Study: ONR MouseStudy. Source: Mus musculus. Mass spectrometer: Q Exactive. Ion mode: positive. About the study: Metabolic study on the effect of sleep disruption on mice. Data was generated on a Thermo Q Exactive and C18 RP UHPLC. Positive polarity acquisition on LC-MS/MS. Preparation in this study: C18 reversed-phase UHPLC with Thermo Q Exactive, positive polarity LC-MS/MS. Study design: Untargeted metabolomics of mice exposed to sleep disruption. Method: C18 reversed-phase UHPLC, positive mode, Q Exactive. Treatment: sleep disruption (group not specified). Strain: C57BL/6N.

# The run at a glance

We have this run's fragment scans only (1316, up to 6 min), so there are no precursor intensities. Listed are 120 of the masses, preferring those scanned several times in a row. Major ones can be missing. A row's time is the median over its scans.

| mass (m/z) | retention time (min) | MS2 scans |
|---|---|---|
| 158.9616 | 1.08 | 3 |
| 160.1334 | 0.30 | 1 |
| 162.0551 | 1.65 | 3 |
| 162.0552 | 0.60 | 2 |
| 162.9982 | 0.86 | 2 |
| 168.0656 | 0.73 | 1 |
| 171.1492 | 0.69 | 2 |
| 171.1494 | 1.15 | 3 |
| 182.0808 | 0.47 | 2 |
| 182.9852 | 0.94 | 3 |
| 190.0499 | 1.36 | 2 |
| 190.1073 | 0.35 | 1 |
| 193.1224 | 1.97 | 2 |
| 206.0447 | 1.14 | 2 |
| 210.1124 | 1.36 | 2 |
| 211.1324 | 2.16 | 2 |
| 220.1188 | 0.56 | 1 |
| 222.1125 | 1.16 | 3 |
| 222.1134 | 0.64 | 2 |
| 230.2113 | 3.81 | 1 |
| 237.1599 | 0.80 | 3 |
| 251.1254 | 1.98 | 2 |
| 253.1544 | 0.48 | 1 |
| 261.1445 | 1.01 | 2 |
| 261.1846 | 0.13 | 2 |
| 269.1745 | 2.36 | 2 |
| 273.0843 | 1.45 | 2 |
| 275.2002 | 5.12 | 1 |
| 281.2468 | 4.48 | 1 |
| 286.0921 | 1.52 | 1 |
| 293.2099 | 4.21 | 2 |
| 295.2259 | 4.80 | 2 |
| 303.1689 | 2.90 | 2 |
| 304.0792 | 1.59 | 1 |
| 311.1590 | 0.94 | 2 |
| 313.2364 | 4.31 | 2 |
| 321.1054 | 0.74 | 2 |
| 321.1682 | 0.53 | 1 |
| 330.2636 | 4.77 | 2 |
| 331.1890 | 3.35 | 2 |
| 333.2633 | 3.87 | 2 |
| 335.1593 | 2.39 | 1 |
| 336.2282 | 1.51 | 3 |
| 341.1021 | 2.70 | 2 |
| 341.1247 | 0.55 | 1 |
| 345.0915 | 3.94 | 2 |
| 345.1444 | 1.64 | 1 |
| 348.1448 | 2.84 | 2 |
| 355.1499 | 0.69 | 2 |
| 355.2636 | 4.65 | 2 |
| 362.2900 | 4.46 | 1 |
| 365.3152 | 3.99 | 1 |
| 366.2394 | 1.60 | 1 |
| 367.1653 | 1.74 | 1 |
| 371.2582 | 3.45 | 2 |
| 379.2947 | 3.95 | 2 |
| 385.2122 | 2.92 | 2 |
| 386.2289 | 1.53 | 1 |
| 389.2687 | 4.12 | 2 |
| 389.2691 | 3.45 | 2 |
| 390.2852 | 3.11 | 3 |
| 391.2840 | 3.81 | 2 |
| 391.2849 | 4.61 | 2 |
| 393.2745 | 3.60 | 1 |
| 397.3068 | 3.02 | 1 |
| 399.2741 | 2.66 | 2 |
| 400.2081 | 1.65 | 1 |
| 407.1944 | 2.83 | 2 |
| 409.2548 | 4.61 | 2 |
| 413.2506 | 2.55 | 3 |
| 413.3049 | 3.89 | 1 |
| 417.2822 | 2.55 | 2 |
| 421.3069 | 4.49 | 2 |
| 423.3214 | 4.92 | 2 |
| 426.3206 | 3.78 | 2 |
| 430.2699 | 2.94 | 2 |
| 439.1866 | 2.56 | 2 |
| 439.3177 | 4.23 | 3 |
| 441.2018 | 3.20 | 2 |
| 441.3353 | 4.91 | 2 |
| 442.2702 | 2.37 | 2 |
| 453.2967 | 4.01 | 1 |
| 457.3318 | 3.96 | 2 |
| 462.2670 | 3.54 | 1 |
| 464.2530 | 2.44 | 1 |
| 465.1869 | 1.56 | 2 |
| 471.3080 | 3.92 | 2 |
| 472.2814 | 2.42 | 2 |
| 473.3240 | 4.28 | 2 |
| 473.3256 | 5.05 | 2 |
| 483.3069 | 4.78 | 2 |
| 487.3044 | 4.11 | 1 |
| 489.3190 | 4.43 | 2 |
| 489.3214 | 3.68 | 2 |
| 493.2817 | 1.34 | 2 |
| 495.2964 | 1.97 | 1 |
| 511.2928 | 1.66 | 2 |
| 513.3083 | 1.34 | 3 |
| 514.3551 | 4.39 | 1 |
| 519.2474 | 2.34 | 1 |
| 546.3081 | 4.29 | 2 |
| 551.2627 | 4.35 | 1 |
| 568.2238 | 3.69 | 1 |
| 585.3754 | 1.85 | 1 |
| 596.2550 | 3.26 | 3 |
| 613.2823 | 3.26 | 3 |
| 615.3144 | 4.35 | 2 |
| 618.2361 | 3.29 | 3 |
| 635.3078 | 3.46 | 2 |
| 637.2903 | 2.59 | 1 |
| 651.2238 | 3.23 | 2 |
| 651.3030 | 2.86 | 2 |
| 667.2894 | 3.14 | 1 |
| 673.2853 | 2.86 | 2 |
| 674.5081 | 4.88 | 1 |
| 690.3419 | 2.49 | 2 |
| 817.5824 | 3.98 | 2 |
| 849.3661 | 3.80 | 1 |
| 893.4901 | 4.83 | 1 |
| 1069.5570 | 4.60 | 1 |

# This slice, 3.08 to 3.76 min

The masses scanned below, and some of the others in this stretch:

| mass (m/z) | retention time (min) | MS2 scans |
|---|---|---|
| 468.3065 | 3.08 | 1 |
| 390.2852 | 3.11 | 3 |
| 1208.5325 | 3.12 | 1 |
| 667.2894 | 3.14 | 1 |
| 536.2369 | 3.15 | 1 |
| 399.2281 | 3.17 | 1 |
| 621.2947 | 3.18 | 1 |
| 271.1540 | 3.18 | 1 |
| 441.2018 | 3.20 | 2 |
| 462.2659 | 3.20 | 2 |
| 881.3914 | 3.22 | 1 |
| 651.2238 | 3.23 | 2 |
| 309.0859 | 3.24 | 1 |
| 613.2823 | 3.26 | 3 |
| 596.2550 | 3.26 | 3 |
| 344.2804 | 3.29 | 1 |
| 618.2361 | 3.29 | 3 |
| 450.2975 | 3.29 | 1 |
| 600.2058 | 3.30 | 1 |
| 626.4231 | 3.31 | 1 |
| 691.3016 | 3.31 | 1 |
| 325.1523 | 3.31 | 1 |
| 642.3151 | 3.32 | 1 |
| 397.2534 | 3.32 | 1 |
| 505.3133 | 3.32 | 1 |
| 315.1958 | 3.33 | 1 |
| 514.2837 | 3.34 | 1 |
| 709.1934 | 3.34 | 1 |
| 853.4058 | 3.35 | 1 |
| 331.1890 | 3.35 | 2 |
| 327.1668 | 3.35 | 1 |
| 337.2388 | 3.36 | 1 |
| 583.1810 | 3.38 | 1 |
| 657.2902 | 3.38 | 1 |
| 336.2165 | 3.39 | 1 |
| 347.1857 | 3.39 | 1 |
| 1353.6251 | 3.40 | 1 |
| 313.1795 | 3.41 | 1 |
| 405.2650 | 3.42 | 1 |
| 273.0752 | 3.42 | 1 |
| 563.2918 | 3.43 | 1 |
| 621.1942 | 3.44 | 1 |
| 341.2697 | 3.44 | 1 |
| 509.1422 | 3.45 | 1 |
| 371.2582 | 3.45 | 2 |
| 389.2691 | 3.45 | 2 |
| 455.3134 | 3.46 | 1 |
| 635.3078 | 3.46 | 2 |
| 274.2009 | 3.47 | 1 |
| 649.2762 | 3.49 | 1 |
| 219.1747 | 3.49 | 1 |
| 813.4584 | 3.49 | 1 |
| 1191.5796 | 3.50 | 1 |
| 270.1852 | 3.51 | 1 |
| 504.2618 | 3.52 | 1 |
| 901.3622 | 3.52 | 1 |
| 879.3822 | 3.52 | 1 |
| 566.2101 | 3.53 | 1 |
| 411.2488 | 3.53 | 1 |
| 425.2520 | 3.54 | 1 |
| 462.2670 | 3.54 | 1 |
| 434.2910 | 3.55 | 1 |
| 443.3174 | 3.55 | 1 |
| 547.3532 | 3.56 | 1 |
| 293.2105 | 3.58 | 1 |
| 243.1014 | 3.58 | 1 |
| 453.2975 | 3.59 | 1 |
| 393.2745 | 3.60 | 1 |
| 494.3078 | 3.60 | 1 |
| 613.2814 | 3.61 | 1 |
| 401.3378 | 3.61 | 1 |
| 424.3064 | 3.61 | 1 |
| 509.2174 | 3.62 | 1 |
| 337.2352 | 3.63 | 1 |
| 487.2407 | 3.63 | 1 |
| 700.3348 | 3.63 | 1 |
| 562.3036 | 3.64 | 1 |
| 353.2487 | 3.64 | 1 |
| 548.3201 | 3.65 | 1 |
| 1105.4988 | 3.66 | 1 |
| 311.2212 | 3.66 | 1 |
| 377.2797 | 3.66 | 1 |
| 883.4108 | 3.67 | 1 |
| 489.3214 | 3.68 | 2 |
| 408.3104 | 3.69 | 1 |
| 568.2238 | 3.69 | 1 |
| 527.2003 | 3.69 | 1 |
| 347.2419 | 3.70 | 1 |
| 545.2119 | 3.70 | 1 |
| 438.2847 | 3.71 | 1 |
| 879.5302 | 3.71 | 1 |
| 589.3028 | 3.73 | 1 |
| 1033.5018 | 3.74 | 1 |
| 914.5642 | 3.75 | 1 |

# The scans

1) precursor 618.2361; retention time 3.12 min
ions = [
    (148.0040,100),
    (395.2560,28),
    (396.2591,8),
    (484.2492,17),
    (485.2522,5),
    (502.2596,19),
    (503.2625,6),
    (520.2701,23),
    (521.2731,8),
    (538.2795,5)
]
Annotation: [M+Na]+ of C26H45NO10S2; a weak lead is 3-Sulfocholyltaurine, CC(CCC(=O)NCCS(=O)(=O)O)C1CCC2C3C(O)CC4CC(OS(=O)(=O)O)CCC4(C)C3CC(O)C12C or something close to it. Estimated probability 0.52.
Peak formulas, by exact mass:
  520.2701 C26H43NNaO6S+ loss of H2O4S
  538.2795 C26H45NNaO7S+ loss of SO3
Candidates for C26H45NO10S2 [M+Na]+, with the chance of each:
  3-Sulfocholyltaurine, CC(CCC(=O)NCCS(=O)(=O)O)C1CCC2C3C(O)CC4CC(OS(=O)(=O)O)CCC4(C)C3CC(O)C12C, p=0.14
  CC(CCC(=O)NCCS(=O)(=O)O)C1CCC2C3C(OS(=O)(=O)O)CC4CC(O)CCC4(C)C3CC(O)C12C, p=0.09
  CC(CCC(=O)NCCS(=O)(=O)O)C1CCC2C3C(OS(=O)(=O)O)C(O)C4CC(O)CCC4(C)C3CCC12C, p=0.07
  none of these, p=0.70

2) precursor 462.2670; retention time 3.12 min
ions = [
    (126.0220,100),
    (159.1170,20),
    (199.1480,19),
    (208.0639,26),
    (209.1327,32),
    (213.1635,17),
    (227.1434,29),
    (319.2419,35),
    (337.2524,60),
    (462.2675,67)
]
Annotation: Tentative composition C26H40NO4S+. Estimated probability 0.64.
Peak formulas, by exact mass:
  126.0220 C2H8NO3S+
  159.1170 C12H15+
  199.1480 C15H19+
  208.0639 C7H14NO4S+
  209.1327 C16H17+
  213.1635 C16H21+
  227.1434 C16H19O+
  319.2419 C24H31+
  337.2524 C24H33O+
  462.2675 C26H40NO4S+ (precursor)

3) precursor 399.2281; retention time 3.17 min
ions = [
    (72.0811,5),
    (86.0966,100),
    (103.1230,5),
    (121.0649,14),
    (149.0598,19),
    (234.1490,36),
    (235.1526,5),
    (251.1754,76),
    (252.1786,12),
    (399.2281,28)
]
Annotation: C23H31N2O4+; most likely C23H30N2O4 as [M+H]+. No structure assigned. Estimated probability 0.99.
Peak formulas, by exact mass:
  72.0811 C4H10N+
  86.0966 C5H12N+
  103.1230 C5H15N2+
  121.0649 C8H9O+
  149.0598 C9H9O2+
  234.1490 C14H20NO2+
  251.1754 C14H23N2O2+
  399.2281 C23H31N2O4+ (precursor)

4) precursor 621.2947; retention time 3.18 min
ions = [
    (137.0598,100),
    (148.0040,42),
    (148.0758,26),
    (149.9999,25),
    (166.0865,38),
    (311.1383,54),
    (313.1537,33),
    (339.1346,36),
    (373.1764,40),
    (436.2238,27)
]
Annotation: Tentative composition C33H41N4O8+. This scan alone may not settle the call. Estimated probability 0.74.
Peak formulas, by exact mass:
  137.0598 C8H9O2+
  148.0758 C9H10NO+
  166.0865 C9H12NO2+
  311.1383 C18H19N2O3+
  313.1537 C18H21N2O3+
  339.1346 C19H19N2O4+
  373.1764 C20H25N2O5+
  436.2238 C25H30N3O4+

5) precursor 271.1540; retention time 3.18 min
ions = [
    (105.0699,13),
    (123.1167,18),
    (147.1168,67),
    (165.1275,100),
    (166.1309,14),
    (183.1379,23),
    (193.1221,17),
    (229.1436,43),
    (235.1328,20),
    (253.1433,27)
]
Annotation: Ion formula C14H23O5+; adduct and structure open. Estimated probability 1.00.
Peak formulas, by exact mass:
  105.0699 C8H9+
  123.1167 C9H15+
  147.1168 C11H15+
  165.1275 C11H17O+
  183.1379 C11H19O2+ loss of C3H4O3
  193.1221 C12H17O2+ loss of C2H6O3
  229.1436 C12H21O4+ loss of C2H2O
  235.1328 C14H19O3+ loss of 2 H2O
  253.1433 C14H21O4+ loss of H2O

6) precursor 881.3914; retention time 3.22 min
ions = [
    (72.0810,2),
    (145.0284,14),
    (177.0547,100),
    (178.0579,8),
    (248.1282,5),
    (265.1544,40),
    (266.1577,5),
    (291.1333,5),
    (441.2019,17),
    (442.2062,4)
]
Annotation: Ion formula C48H57N4O12+; adduct and structure open. Estimated probability 0.97.
Peak formulas, by exact mass:
  145.0284 C9H5O2+
  177.0547 C10H9O3+
  248.1282 C14H18NO3+
  265.1544 C14H21N2O3+
  291.1333 C15H19N2O4+
  441.2019 C24H29N2O6+

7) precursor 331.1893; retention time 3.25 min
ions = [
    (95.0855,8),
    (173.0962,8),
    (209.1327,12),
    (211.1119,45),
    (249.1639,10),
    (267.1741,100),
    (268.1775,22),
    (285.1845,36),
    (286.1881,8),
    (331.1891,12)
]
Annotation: [M+H]+ of C20H26O4; a weak lead is 15-Hydroxy-7-oxodehydroabietic acid, CC(C)(O)c1ccc2c(c1)C(=O)CC1C(C)(C(=O)O)CCCC21C or something close to it. Estimated probability 0.67. Likely class: Prenol lipids.
Peak formulas, by exact mass:
  95.0855 C7H11+
  173.0962 C12H13O+
  209.1327 C16H17+
  211.1119 C15H15O+
  249.1639 C19H21+
  267.1741 C19H23O+ loss of CH2O2 + H2O
  285.1845 C19H25O2+ loss of CH2O2
  331.1891 C20H27O4+ (precursor)
Candidates for C20H26O4 [M+H]+, with the chance of each:
  15-Hydroxy-7-oxodehydroabietic acid, CC(C)(O)c1ccc2c(c1)C(=O)CC1C(C)(C(=O)O)CCCC21C, p=0.25
  C=C(CO)c1ccc2c(c1)C(O)CC1C(C)(C(=O)O)CCCC21C, p=0.12
  none of these, p=0.63

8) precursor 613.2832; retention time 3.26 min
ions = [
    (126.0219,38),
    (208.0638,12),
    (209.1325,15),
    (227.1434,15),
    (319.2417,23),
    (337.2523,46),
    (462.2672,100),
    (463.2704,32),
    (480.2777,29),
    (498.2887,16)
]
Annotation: Elutes with scan 1, and together they fit one molecule, C26H45NO10S2, as [M+Na]+ there and [M+NH4]+ here. [M+NH4]+ of C26H45NO10S2; a weak lead is 3-Sulfocholyltaurine, CC(CCC(=O)NCCS(=O)(=O)O)C1CCC2C3C(O)CC4CC(OS(=O)(=O)O)CCC4(C)C3CC(O)C12C or something close to it. Estimated probability 0.52.
Peak formulas, by exact mass:
  126.0219 C2H8NO3S+
  208.0638 C7H14NO4S+
  227.1434 C16H19O+
Candidates for C26H45NO10S2 [M+NH4]+, with the chance of each:
  3-Sulfocholyltaurine, CC(CCC(=O)NCCS(=O)(=O)O)C1CCC2C3C(O)CC4CC(OS(=O)(=O)O)CCC4(C)C3CC(O)C12C, p=0.28
  CC(CCC(=O)NCCS(=O)(=O)O)C1CCC2C3C(OS(=O)(=O)O)CC4CC(O)CCC4(C)C3CC(O)C12C, p=0.14
  CC(CCC(=O)NCCS(=O)(=O)O)C1CCC2C3C(O)CC4CC(O)CCC4(C)C3CC(OS(=O)(=O)O)C12C (in silico), p=0.03
  none of these, p=0.55

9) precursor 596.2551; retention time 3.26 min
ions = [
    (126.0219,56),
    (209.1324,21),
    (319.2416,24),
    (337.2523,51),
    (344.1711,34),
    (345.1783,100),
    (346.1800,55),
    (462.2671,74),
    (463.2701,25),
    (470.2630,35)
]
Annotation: Comes out with scan 1, and together they fit one molecule, C26H45NO10S2, as [M+Na]+ there and [M+H]+ here. [M+H]+ of C26H45NO10S2; a weak lead is 3-Sulfocholyltaurine, CC(CCC(=O)NCCS(=O)(=O)O)C1CCC2C3C(O)CC4CC(OS(=O)(=O)O)CCC4(C)C3CC(O)C12C or something close to it. Estimated probability 0.52.
Peak formulas, by exact mass:
  126.0219 C2H8NO3S+
  209.1324 C16H17+
  319.2416 C24H31+
  337.2523 C24H33O+
Candidates for C26H45NO10S2 [M+H]+, with the chance of each:
  3-Sulfocholyltaurine, CC(CCC(=O)NCCS(=O)(=O)O)C1CCC2C3C(O)CC4CC(OS(=O)(=O)O)CCC4(C)C3CC(O)C12C, p=0.14
  CC(CCC(=O)NCCS(=O)(=O)O)C1CCC2C3C(OS(=O)(=O)O)CC4CC(O)CCC4(C)C3CC(O)C12C, p=0.06
  CC(CCC(=O)NCCS(=O)(=O)O)C1CCC2C3C(OS(=O)(=O)O)C(O)C4CC(O)CCC4(C)C3CCC12C, p=0.03
  none of these, p=0.77

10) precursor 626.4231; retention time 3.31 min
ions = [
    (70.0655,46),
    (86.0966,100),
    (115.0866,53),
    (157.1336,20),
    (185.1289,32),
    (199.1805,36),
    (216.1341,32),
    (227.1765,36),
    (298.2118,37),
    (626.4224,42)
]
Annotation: C30H56N7O7+; most likely C30H55N7O7 as [M+H]+. No structure assigned. Estimated probability 0.96.
Peak formulas, by exact mass:
  70.0655 C4H8N+
  86.0966 C5H12N+
  115.0866 C5H11N2O+
  157.1336 C8H17N2O+
  185.1289 C9H17N2O2+
  199.1805 C11H23N2O+
  216.1341 C9H18N3O3+
  227.1765 C12H23N2O2+
  298.2118 C15H28N3O3+
  626.4224 C30H56N7O7+ (precursor)

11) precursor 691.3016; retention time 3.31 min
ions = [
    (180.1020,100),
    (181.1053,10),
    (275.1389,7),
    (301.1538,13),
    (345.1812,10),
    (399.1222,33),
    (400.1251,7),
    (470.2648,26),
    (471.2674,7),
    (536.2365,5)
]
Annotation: Formula candidates: C29H47N4O15+ 0.11. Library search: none.

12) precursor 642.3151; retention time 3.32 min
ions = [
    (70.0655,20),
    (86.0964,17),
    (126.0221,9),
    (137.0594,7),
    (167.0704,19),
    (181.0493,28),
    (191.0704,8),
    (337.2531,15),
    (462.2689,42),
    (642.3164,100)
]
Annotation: Small ions: 86.0964 C5H12N+, 70.0655 C4H8N+. Often a marker: 86.0964 (leucine or isoleucine immonium), 70.0655 (proline immonium); isomers are possible. Formula: undetermined. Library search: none.

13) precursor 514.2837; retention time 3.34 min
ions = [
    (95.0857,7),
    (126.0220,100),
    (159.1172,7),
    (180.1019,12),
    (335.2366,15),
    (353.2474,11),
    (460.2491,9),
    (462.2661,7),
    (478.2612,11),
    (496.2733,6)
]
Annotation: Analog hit: taurohyocholic acid | CC(CCC(=O)NCCS(=O)(=O)O)C1CCC2C3C(O)C(O)C4CC(O)CCC4(C)C3CCC12C | [M+H-H2O]+ | delta +15.9949 | +O. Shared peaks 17, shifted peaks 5. Ion formula C26H44NO7S+. The scaffold is a hypothesis.
Peak formulas, by exact mass:
  95.0857 C7H11+
  126.0220 C2H8NO3S+
  159.1172 C12H15+
  335.2366 C24H31O+
  353.2474 C24H33O2+
  478.2612 C26H40NO5S+ loss of 2 H2O
  496.2733 C26H42NO6S+ loss of H2O

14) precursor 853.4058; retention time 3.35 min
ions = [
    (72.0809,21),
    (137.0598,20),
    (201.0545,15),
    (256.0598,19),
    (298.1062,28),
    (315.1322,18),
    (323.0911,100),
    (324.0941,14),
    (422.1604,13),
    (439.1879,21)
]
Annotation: Small ions: 72.0809 C4H10N+. Formula: undetermined. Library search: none.

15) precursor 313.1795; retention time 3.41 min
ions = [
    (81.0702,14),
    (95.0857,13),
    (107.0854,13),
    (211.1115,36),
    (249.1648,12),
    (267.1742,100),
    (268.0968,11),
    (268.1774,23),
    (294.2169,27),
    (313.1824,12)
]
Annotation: Comes out with scan 7, and together they fit one molecule, C20H26O4, as [M+H]+ there and [M+H-H2O]+ here. The ion is then C20H25O3+.
Peak formulas, by exact mass:
  81.0702 C6H9+
  95.0857 C7H11+
  107.0854 C8H11+
  211.1115 C15H15O+
  249.1648 C19H21+ loss of CH2O2 + H2O
  267.1742 C19H23O+ loss of CH2O2
  313.1824 C20H25O3+ (precursor)

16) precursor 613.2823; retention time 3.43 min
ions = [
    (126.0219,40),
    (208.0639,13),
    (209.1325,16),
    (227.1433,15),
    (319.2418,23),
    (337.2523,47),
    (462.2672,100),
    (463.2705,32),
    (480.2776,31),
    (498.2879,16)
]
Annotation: This mass peaks at the same time as that of scan 1, and together they fit one molecule, C26H45NO10S2, as [M+Na]+ there and [M+NH4]+ here. [M+NH4]+ of C26H45NO10S2; a weak lead is 3-Sulfocholyltaurine, CC(CCC(=O)NCCS(=O)(=O)O)C1CCC2C3C(O)CC4CC(OS(=O)(=O)O)CCC4(C)C3CC(O)C12C or something close to it. Estimated probability 0.52. Likely class: Steroids and steroid derivatives.
Peak formulas, by exact mass:
  126.0219 C2H8NO3S+
  208.0639 C7H14NO4S+
  227.1433 C16H19O+
Candidates for C26H45NO10S2 [M+NH4]+, with the chance of each:
  3-Sulfocholyltaurine, CC(CCC(=O)NCCS(=O)(=O)O)C1CCC2C3C(O)CC4CC(OS(=O)(=O)O)CCC4(C)C3CC(O)C12C, p=0.28
  CC(CCC(=O)NCCS(=O)(=O)O)C1CCC2C3C(OS(=O)(=O)O)CC4CC(O)CCC4(C)C3CC(O)C12C, p=0.14
  CC(CCC(=O)NCCS(=O)(=O)O)C1CCC2C3C(O)CC4CC(O)CCC4(C)C3CC(OS(=O)(=O)O)C12C (in silico), p=0.03
  none of these, p=0.55

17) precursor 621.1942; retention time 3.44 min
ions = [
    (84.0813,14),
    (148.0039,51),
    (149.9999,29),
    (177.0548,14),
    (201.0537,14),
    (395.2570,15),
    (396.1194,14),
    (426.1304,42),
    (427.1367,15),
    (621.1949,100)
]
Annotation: Small ions: 84.0813 C5H10N+. Often a marker: 84.0813 (lysine or pipecolate immonium); isomers are possible. Formula: undetermined. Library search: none.

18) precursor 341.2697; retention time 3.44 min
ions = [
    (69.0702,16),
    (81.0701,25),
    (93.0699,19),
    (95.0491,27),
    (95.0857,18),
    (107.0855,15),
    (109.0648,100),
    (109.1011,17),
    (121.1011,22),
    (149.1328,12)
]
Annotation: Ion formula C20H37O4+; adduct and structure open. Estimated probability 1.00.
Peak formulas, by exact mass:
  69.0702 C5H9+
  81.0701 C6H9+
  93.0699 C7H9+
  95.0491 C6H7O+
  95.0857 C7H11+
  107.0855 C8H11+
  109.0648 C7H9O+
  109.1011 C8H13+
  121.1011 C9H13+
  149.1328 C11H17+

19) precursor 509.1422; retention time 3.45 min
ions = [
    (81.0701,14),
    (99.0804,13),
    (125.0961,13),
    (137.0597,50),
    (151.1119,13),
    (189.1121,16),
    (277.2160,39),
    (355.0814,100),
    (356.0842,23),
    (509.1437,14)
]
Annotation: Small ions: 151.1119 C10H15O+, 81.0701 C6H9+. Formula candidates: C19H29N2O12S+ 0.09. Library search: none.

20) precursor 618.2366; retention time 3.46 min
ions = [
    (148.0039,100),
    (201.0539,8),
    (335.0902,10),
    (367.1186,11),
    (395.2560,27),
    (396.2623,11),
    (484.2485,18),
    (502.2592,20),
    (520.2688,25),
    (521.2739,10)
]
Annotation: [M+Na]+ of C26H45NO10S2; a weak lead is 3-Sulfocholyltaurine, CC(CCC(=O)NCCS(=O)(=O)O)C1CCC2C3C(O)CC4CC(OS(=O)(=O)O)CCC4(C)C3CC(O)C12C or something close to it. Estimated probability 0.51.
Peak formulas, by exact mass:
  201.0539 C12H9O3+
  367.1186 C16H24NaO6S+
  520.2688 C26H43NNaO6S+ loss of H2O4S
Candidates for C26H45NO10S2 [M+Na]+, with the chance of each:
  3-Sulfocholyltaurine, CC(CCC(=O)NCCS(=O)(=O)O)C1CCC2C3C(O)CC4CC(OS(=O)(=O)O)CCC4(C)C3CC(O)C12C, p=0.14
  CC(CCC(=O)NCCS(=O)(=O)O)C1CCC2C3C(OS(=O)(=O)O)CC4CC(O)CCC4(C)C3CC(O)C12C, p=0.09
  CC(CCC(=O)NCCS(=O)(=O)O)C1CCC2C3C(OS(=O)(=O)O)C(O)C4CC(O)CCC4(C)C3CCC12C, p=0.07
  none of these, p=0.70

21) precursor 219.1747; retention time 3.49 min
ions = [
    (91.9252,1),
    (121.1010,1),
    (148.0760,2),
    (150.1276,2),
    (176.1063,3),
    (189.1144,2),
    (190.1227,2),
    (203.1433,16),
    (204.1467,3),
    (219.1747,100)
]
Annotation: Ion formula C15H23O+; adduct and structure open. This scan alone may not settle the call. Estimated probability 0.92.
Peak formulas, by exact mass:
  121.1010 C9H13+ loss of C6H10O
  203.1433 C14H19O+ loss of CH4
  219.1747 C15H23O+ (precursor)

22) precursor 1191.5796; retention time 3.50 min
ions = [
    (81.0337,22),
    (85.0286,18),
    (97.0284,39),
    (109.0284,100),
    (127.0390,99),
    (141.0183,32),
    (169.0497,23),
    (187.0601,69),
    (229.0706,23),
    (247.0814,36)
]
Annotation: Ion formula C57H91O26+; adduct and structure open. Estimated probability 0.98.
Peak formulas, by exact mass:
  81.0337 C5H5O+
  85.0286 C4H5O2+
  97.0284 C5H5O2+
  109.0284 C6H5O2+
  127.0390 C6H7O3+
  141.0183 C6H5O4+
  169.0497 C8H9O4+
  187.0601 C8H11O5+
  229.0706 C10H13O6+
  247.0814 C10H15O7+

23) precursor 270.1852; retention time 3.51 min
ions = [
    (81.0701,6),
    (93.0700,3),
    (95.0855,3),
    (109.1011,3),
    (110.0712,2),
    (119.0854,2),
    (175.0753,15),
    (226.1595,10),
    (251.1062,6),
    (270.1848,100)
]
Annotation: Tentative composition C18H24NO+. Another ion of the same compound would help confirm this. Estimated probability 0.66.
Peak formulas, by exact mass:
  81.0701 C6H9+
  93.0700 C7H9+
  95.0855 C7H11+
  109.1011 C8H13+
  119.0854 C9H11+
  226.1595 C16H20N+ loss of C2H4O
  270.1848 C18H24NO+ (precursor)

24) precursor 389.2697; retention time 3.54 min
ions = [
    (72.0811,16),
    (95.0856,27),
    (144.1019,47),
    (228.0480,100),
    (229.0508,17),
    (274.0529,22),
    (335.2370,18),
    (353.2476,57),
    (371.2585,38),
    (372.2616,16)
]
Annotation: Tentative composition C24H37O4+. Estimated probability 0.84.
Peak formulas, by exact mass:
  95.0856 C7H11+
  335.2370 C24H31O+ loss of 3 H2O
  353.2476 C24H33O2+ loss of 2 H2O
  371.2585 C24H35O3+ loss of H2O
Candidates, with the chance of each:
  3,12-Diketocholanic acid, CC(CCC(=O)O)C1CCC2C3CCC4CC(=O)CCC4(C)C3CC(=O)C12C as [M+H]+, p=0.10
  CC(CCC(=O)O)C1CCC2C3C(O)C(O)C4CC(O)CCC4(C)C3CC(O)C12C as [M+H-2H2O]+, p=0.05
  7alpha-hydroxy-3-oxochol-4-en-24-oate, CC(CCC(=O)O)C1CCC2C3C(O)CC4=CC(=O)CCC4(C)C3CCC12C as [M+H]+, p=0.03
  none of these, p=0.82

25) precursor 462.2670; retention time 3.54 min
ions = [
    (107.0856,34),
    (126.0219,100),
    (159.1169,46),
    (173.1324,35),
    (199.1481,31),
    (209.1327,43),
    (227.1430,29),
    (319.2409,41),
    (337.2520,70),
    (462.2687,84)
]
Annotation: Tentative composition C26H40NO4S+. Estimated probability 0.64.
Peak formulas, by exact mass:
  107.0856 C8H11+
  126.0219 C2H8NO3S+
  159.1169 C12H15+
  173.1324 C13H17+
  199.1481 C15H19+
  209.1327 C16H17+
  227.1430 C16H19O+
  319.2409 C24H31+
  337.2520 C24H33O+
  462.2687 C26H40NO4S+ (precursor)

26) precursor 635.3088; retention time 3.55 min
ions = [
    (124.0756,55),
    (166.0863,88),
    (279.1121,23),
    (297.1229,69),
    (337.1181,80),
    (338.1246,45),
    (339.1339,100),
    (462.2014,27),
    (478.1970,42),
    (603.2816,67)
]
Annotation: C34H43N4O8+; most likely C34H42N4O8 as [M+H]+. No structure assigned. Estimated probability 0.87.
Peak formulas, by exact mass:
  124.0756 C7H10NO+
  166.0863 C9H12NO2+
  279.1121 C17H15N2O2+
  297.1229 C17H17N2O3+
  337.1181 C19H17N2O4+
  338.1246 C16H20NO7+
  339.1339 C19H19N2O4+
  462.2014 C26H28N3O5+
  478.1970 C26H28N3O6+
  603.2816 C33H39N4O7+ loss of CH4O
Candidates for C34H42N4O8 [M+H]+, with the chance of each:
  CCC1=C(C)C(Cc2[nH]c(C3c4[nH]c(CC5NC(=O)C(C)=C5CCO)c(C)c4C(=O)C3C(=O)OC)c(CCC(=O)O)c2C)NC1=O (in silico), p=0.12
  none of these, p=0.88

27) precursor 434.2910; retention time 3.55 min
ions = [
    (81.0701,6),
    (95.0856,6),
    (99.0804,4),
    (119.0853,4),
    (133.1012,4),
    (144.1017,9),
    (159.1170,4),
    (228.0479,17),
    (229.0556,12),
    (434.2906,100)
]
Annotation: Small ions: 159.1170 C12H15+, 133.1012 C10H13+, 119.0853 C9H11+, 95.0856 C7H11+, 81.0701 C6H9+. Formula candidates: C22H44NO5S+ 0.09. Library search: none.

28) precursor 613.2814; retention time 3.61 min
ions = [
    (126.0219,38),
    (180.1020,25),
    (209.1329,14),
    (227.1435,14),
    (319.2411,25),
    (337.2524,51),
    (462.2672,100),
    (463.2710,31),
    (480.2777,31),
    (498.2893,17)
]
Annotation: [M+NH4]+ of C26H45NO10S2; a weak lead is 3-Sulfocholyltaurine, CC(CCC(=O)NCCS(=O)(=O)O)C1CCC2C3C(O)CC4CC(OS(=O)(=O)O)CCC4(C)C3CC(O)C12C or something close to it. Estimated probability 0.52.
Peak formulas, by exact mass:
  126.0219 C2H8NO3S+
  180.1020 C10H14NO2+
  227.1435 C16H19O+
  498.2893 C23H48NO6S2+
Candidates for C26H45NO10S2 [M+NH4]+, with the chance of each:
  3-Sulfocholyltaurine, CC(CCC(=O)NCCS(=O)(=O)O)C1CCC2C3C(O)CC4CC(OS(=O)(=O)O)CCC4(C)C3CC(O)C12C, p=0.28
  CC(CCC(=O)NCCS(=O)(=O)O)C1CCC2C3C(OS(=O)(=O)O)CC4CC(O)CCC4(C)C3CC(O)C12C, p=0.14
  CC(CCC(=O)NCCS(=O)(=O)O)C1CCC2C3C(O)CC4CC(O)CCC4(C)C3CC(OS(=O)(=O)O)C12C (in silico), p=0.03
  none of these, p=0.55

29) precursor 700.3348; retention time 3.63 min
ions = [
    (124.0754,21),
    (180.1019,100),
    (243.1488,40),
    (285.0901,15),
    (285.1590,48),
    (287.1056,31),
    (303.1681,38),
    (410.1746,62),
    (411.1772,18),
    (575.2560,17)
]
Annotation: C35H50N5O8S+; most likely C35H49N5O8S as [M+H]+. No structure assigned. Estimated probability 0.92. Likely class: Tetrapyrroles and derivatives.
Peak formulas, by exact mass:
  124.0754 C7H10NO+
  180.1019 C10H14NO2+
  243.1488 C15H19N2O+
  410.1746 C19H28N3O5S+
Candidates for C35H49N5O8S [M+H]+, with the chance of each:
  CCC1=C(C)C(Cc2[nH]c(Cc3[nH]c(CC4NC(=O)C(C)=C4CC)c(C)c3CCC(=O)O)c(CCC(=O)NCCS(=O)(=O)O)c2C)NC1=O (in silico), p=0.06
  CCC1=C(C)C(Cc2[nH]c(Cc3[nH]c(CC4NC(=O)C(C)=C4CC)c(C)c3CCC(=O)NCCS(=O)(=O)O)c(CCC(=O)O)c2C)NC1=O (in silico), p=0.05
  none of these, p=0.89

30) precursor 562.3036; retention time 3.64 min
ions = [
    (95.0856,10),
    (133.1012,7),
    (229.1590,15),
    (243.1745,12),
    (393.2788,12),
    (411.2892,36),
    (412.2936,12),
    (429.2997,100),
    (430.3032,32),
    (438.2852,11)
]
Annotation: C27H48NO9S+; most likely C27H44O9S as [M+NH4]+. No structure assigned.

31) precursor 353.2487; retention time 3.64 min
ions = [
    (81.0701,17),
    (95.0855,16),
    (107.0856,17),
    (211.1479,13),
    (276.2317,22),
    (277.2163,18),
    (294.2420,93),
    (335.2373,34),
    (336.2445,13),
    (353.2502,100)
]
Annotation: Precursor loses H2O to 335.2373. Small ions: 107.0856 C8H11+, 95.0855 C7H11+, 81.0701 C6H9+. Formula: undetermined. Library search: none.

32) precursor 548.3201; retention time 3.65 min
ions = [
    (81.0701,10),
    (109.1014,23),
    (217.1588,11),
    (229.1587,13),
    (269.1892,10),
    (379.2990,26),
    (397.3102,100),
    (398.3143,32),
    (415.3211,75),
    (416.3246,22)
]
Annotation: Small ions: 109.1014 C8H13+, 81.0701 C6H9+. Formula candidates: C28H47NNaO8+ 0.11. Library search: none.

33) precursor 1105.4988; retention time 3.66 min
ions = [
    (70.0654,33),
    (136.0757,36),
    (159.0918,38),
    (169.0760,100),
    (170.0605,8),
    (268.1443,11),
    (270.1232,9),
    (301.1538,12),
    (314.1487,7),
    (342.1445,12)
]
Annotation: Small ions: 159.0918 C10H11N2+, 70.0654 C4H8N+. Often a marker: 159.0918 (tryptophan immonium), 70.0654 (proline immonium); isomers are possible. Formula: undetermined. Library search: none.

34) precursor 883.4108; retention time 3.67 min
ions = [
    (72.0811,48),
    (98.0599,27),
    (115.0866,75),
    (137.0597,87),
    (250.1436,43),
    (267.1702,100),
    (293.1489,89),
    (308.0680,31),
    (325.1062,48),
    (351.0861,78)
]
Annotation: Tentative composition C48H59N4O12+. Estimated probability 0.63.
Peak formulas, by exact mass:
  72.0811 C4H10N+
  98.0599 C5H8NO+
  115.0866 C5H11N2O+
  137.0597 C8H9O2+
  250.1436 C14H20NO3+
  267.1702 C14H23N2O3+
  293.1489 C15H21N2O4+
  325.1062 C19H17O5+

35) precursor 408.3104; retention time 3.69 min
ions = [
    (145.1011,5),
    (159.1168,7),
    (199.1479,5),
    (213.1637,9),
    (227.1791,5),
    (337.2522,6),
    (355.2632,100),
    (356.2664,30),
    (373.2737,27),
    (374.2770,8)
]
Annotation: [M+NH4]+ of C24H38O4; a weak lead is 7alpha-hydroxy-3-oxo-5beta-cholan-24-oate, CC(CCC(=O)O)C1CCC2C3C(O)CC4CC(=O)CCC4(C)C3CCC12C or something close to it. Estimated probability 0.69. Likely class: Steroids and steroid derivatives.
Peak formulas, by exact mass:
  145.1011 C11H13+
  159.1168 C12H15+
  199.1479 C15H19+
  213.1637 C16H21+
  337.2522 C24H33O+
  355.2632 C24H35O2+ loss of 2 H2O + NH3
  373.2737 C24H37O3+ loss of H2O + NH3

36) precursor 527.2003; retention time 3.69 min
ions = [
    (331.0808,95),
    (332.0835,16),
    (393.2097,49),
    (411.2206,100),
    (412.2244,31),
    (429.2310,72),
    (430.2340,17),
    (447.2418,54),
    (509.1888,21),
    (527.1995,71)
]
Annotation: Precursor loses H2O to 509.1888. Formula: undetermined. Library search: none.

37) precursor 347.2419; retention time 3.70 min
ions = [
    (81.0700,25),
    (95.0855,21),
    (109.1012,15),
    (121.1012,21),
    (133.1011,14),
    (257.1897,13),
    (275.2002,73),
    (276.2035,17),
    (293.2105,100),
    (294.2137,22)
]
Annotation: C18H35O6+; most likely C18H34O6 as [M+H]+. No structure assigned. Estimated probability 1.00.
Peak formulas, by exact mass:
  81.0700 C6H9+
  95.0855 C7H11+
  109.1012 C8H13+
  121.1012 C9H13+
  133.1011 C10H13+
  257.1897 C18H25O+
  275.2002 C18H27O2+
  293.2105 C18H29O3+ loss of 3 H2O

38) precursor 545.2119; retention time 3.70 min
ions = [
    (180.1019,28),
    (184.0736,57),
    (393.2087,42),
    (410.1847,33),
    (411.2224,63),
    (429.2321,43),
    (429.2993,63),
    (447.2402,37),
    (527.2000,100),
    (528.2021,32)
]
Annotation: Precursor loses H2O to 527.2000. Formula: undetermined. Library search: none.

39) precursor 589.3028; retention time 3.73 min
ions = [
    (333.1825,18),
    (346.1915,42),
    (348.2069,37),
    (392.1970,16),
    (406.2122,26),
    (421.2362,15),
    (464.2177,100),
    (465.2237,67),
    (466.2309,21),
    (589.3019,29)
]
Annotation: C33H41N4O6+; most likely C33H40N4O6 as [M+H]+. No structure assigned. Estimated probability 0.83.
Peak formulas, by exact mass:
  333.1825 C18H25N2O4+
  346.1915 C22H24N3O+
  348.2069 C22H26N3O+
  392.1970 C23H26N3O3+
  406.2122 C24H28N3O3+
  421.2362 C27H33O4+
  464.2177 C26H30N3O5+
  465.2237 C26H31N3O5+•
  589.3019 C33H41N4O6+ (precursor)
Candidates for C33H40N4O6 [M+H]+, with the chance of each:
  CC=C1C(=CC2=NC(=Cc3[nH]c(CC4NC(=O)C(CC)=C4C)c(C)c3CCC(=O)O)C(CCC(=O)O)=C2C)NC(=O)C1C (in silico), p=0.10
  none of these, p=0.90

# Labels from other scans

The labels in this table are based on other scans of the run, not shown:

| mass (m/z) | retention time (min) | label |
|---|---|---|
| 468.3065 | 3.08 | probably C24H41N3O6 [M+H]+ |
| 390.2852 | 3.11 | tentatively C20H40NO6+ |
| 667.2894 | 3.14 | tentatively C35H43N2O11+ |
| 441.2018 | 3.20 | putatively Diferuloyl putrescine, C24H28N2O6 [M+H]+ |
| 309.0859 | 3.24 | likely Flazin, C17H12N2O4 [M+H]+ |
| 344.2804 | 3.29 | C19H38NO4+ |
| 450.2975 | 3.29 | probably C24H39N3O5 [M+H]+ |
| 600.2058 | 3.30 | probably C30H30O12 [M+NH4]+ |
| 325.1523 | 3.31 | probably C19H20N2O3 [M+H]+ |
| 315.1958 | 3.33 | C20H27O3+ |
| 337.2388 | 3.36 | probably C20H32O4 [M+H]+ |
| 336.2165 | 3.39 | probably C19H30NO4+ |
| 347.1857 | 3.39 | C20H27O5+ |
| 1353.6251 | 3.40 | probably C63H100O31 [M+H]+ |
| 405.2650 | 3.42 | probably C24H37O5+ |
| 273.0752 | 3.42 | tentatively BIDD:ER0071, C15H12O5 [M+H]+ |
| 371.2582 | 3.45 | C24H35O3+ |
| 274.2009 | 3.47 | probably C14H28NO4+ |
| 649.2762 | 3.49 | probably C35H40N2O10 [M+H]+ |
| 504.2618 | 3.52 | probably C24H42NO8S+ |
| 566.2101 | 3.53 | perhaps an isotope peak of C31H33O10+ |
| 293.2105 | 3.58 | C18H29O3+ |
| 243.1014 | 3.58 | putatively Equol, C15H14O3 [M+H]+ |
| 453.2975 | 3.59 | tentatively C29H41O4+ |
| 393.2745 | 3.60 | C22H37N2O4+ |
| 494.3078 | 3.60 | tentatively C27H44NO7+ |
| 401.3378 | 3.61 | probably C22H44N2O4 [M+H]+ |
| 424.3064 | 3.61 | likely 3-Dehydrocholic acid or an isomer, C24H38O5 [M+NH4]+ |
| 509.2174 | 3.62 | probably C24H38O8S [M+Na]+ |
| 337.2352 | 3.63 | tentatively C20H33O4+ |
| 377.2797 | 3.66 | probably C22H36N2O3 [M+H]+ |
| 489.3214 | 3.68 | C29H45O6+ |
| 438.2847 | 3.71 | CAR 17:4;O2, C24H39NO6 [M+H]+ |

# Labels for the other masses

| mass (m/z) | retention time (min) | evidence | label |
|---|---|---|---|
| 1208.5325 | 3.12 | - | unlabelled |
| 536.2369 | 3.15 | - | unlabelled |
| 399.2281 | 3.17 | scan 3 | probably C23H30N2O4 [M+H]+ |
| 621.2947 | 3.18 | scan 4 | tentatively C33H41N4O8+ |
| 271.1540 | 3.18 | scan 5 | C14H23O5+ |
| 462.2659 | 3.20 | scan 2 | tentatively C26H40NO4S+ |
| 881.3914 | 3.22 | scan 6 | C48H57N4O12+ |
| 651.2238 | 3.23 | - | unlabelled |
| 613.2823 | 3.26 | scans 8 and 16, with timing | probably [M+NH4]+ of the molecule that gives 596.2550 (tentatively 3-Sulfocholyltaurine or an isomer) |
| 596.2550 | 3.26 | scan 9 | tentatively 3-Sulfocholyltaurine or an isomer, C26H45NO10S2 [M+H]+ |
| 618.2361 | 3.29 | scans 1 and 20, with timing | probably [M+Na]+ of the molecule that gives 596.2550 (tentatively 3-Sulfocholyltaurine or an isomer) |
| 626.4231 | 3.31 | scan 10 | probably C30H55N7O7 [M+H]+ |
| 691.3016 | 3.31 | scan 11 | unlabelled |
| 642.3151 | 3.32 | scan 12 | unlabelled |
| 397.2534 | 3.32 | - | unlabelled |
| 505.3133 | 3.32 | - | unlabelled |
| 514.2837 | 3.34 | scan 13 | C26H44NO7S+ |
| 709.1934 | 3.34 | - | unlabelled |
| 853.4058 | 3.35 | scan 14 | unlabelled |
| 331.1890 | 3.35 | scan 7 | tentatively 15-Hydroxy-7-oxodehydroabietic acid or an isomer, C20H26O4 [M+H]+ |
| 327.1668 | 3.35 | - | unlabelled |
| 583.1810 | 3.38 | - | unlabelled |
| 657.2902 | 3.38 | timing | probably [M+Na]+ of the molecule that gives 635.3078 (C34H42N4O8) |
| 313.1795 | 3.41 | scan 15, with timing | probably [M+H-H2O]+ of the molecule that gives 331.1890 (tentatively 15-Hydroxy-7-oxodehydroabietic acid or an isomer) |
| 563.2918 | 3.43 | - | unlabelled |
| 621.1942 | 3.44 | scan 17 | unlabelled |
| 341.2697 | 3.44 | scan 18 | C20H37O4+ |
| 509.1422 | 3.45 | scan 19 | unlabelled |
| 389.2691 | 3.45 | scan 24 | tentatively C24H37O4+ |
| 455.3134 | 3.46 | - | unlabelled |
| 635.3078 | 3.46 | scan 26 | probably C34H42N4O8 [M+H]+ |
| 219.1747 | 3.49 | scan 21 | probably C15H23O+ |
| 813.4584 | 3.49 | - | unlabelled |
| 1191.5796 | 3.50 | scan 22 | C57H91O26+ |
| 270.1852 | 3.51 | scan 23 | tentatively C18H24NO+ |
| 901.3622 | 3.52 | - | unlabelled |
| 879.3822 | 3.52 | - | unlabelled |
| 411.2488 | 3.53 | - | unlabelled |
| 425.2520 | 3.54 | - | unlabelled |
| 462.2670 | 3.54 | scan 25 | tentatively C26H40NO4S+ |
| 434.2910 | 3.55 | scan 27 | unlabelled |
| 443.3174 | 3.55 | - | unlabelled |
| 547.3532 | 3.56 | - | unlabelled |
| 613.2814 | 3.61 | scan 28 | tentatively 3-Sulfocholyltaurine or an isomer, C26H45NO10S2 [M+NH4]+ |
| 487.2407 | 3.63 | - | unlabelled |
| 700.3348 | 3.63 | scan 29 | probably C35H49N5O8S [M+H]+ |
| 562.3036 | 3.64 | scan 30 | probably C27H44O9S [M+NH4]+ |
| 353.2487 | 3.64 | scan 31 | unlabelled |
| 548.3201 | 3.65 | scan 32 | unlabelled |
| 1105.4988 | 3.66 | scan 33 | unlabelled |
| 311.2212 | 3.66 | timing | probably [M+H-2H2O]+ of the molecule that gives 347.2419 (C18H34O6) |
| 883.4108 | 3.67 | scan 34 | tentatively C48H59N4O12+ |
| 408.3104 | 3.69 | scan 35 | tentatively 7alpha-hydroxy-3-oxo-5beta-cholan-24-oate or an isomer, C24H38O4 [M+NH4]+ |
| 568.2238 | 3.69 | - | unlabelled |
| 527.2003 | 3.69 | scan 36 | unlabelled |
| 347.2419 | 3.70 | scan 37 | probably C18H34O6 [M+H]+ |
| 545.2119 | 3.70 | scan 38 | unlabelled |
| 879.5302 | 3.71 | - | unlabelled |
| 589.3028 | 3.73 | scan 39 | probably C33H40N4O6 [M+H]+ |
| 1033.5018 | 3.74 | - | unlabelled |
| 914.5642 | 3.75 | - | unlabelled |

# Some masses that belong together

- At 3.26 min, 3 masses probably come from one molecule, tentatively 3-Sulfocholyltaurine or an isomer (C26H45NO10S2): 596.2550 [M+H]+, 618.2361 [M+Na]+ and 613.2823 [M+NH4]+.
- At 3.35 min, 2 masses probably come from one molecule, tentatively 15-Hydroxy-7-oxodehydroabietic acid or an isomer (C20H26O4): 331.1890 [M+H]+ and 313.1795 [M+H-H2O]+.
- At 3.46 min, 2 masses probably come from one molecule, C34H42N4O8: 635.3078 [M+H]+ and 657.2902 [M+Na]+.
- At 3.70 min, 2 masses probably come from one molecule, C18H34O6: 347.2419 [M+H]+ and 311.2212 [M+H-2H2O]+.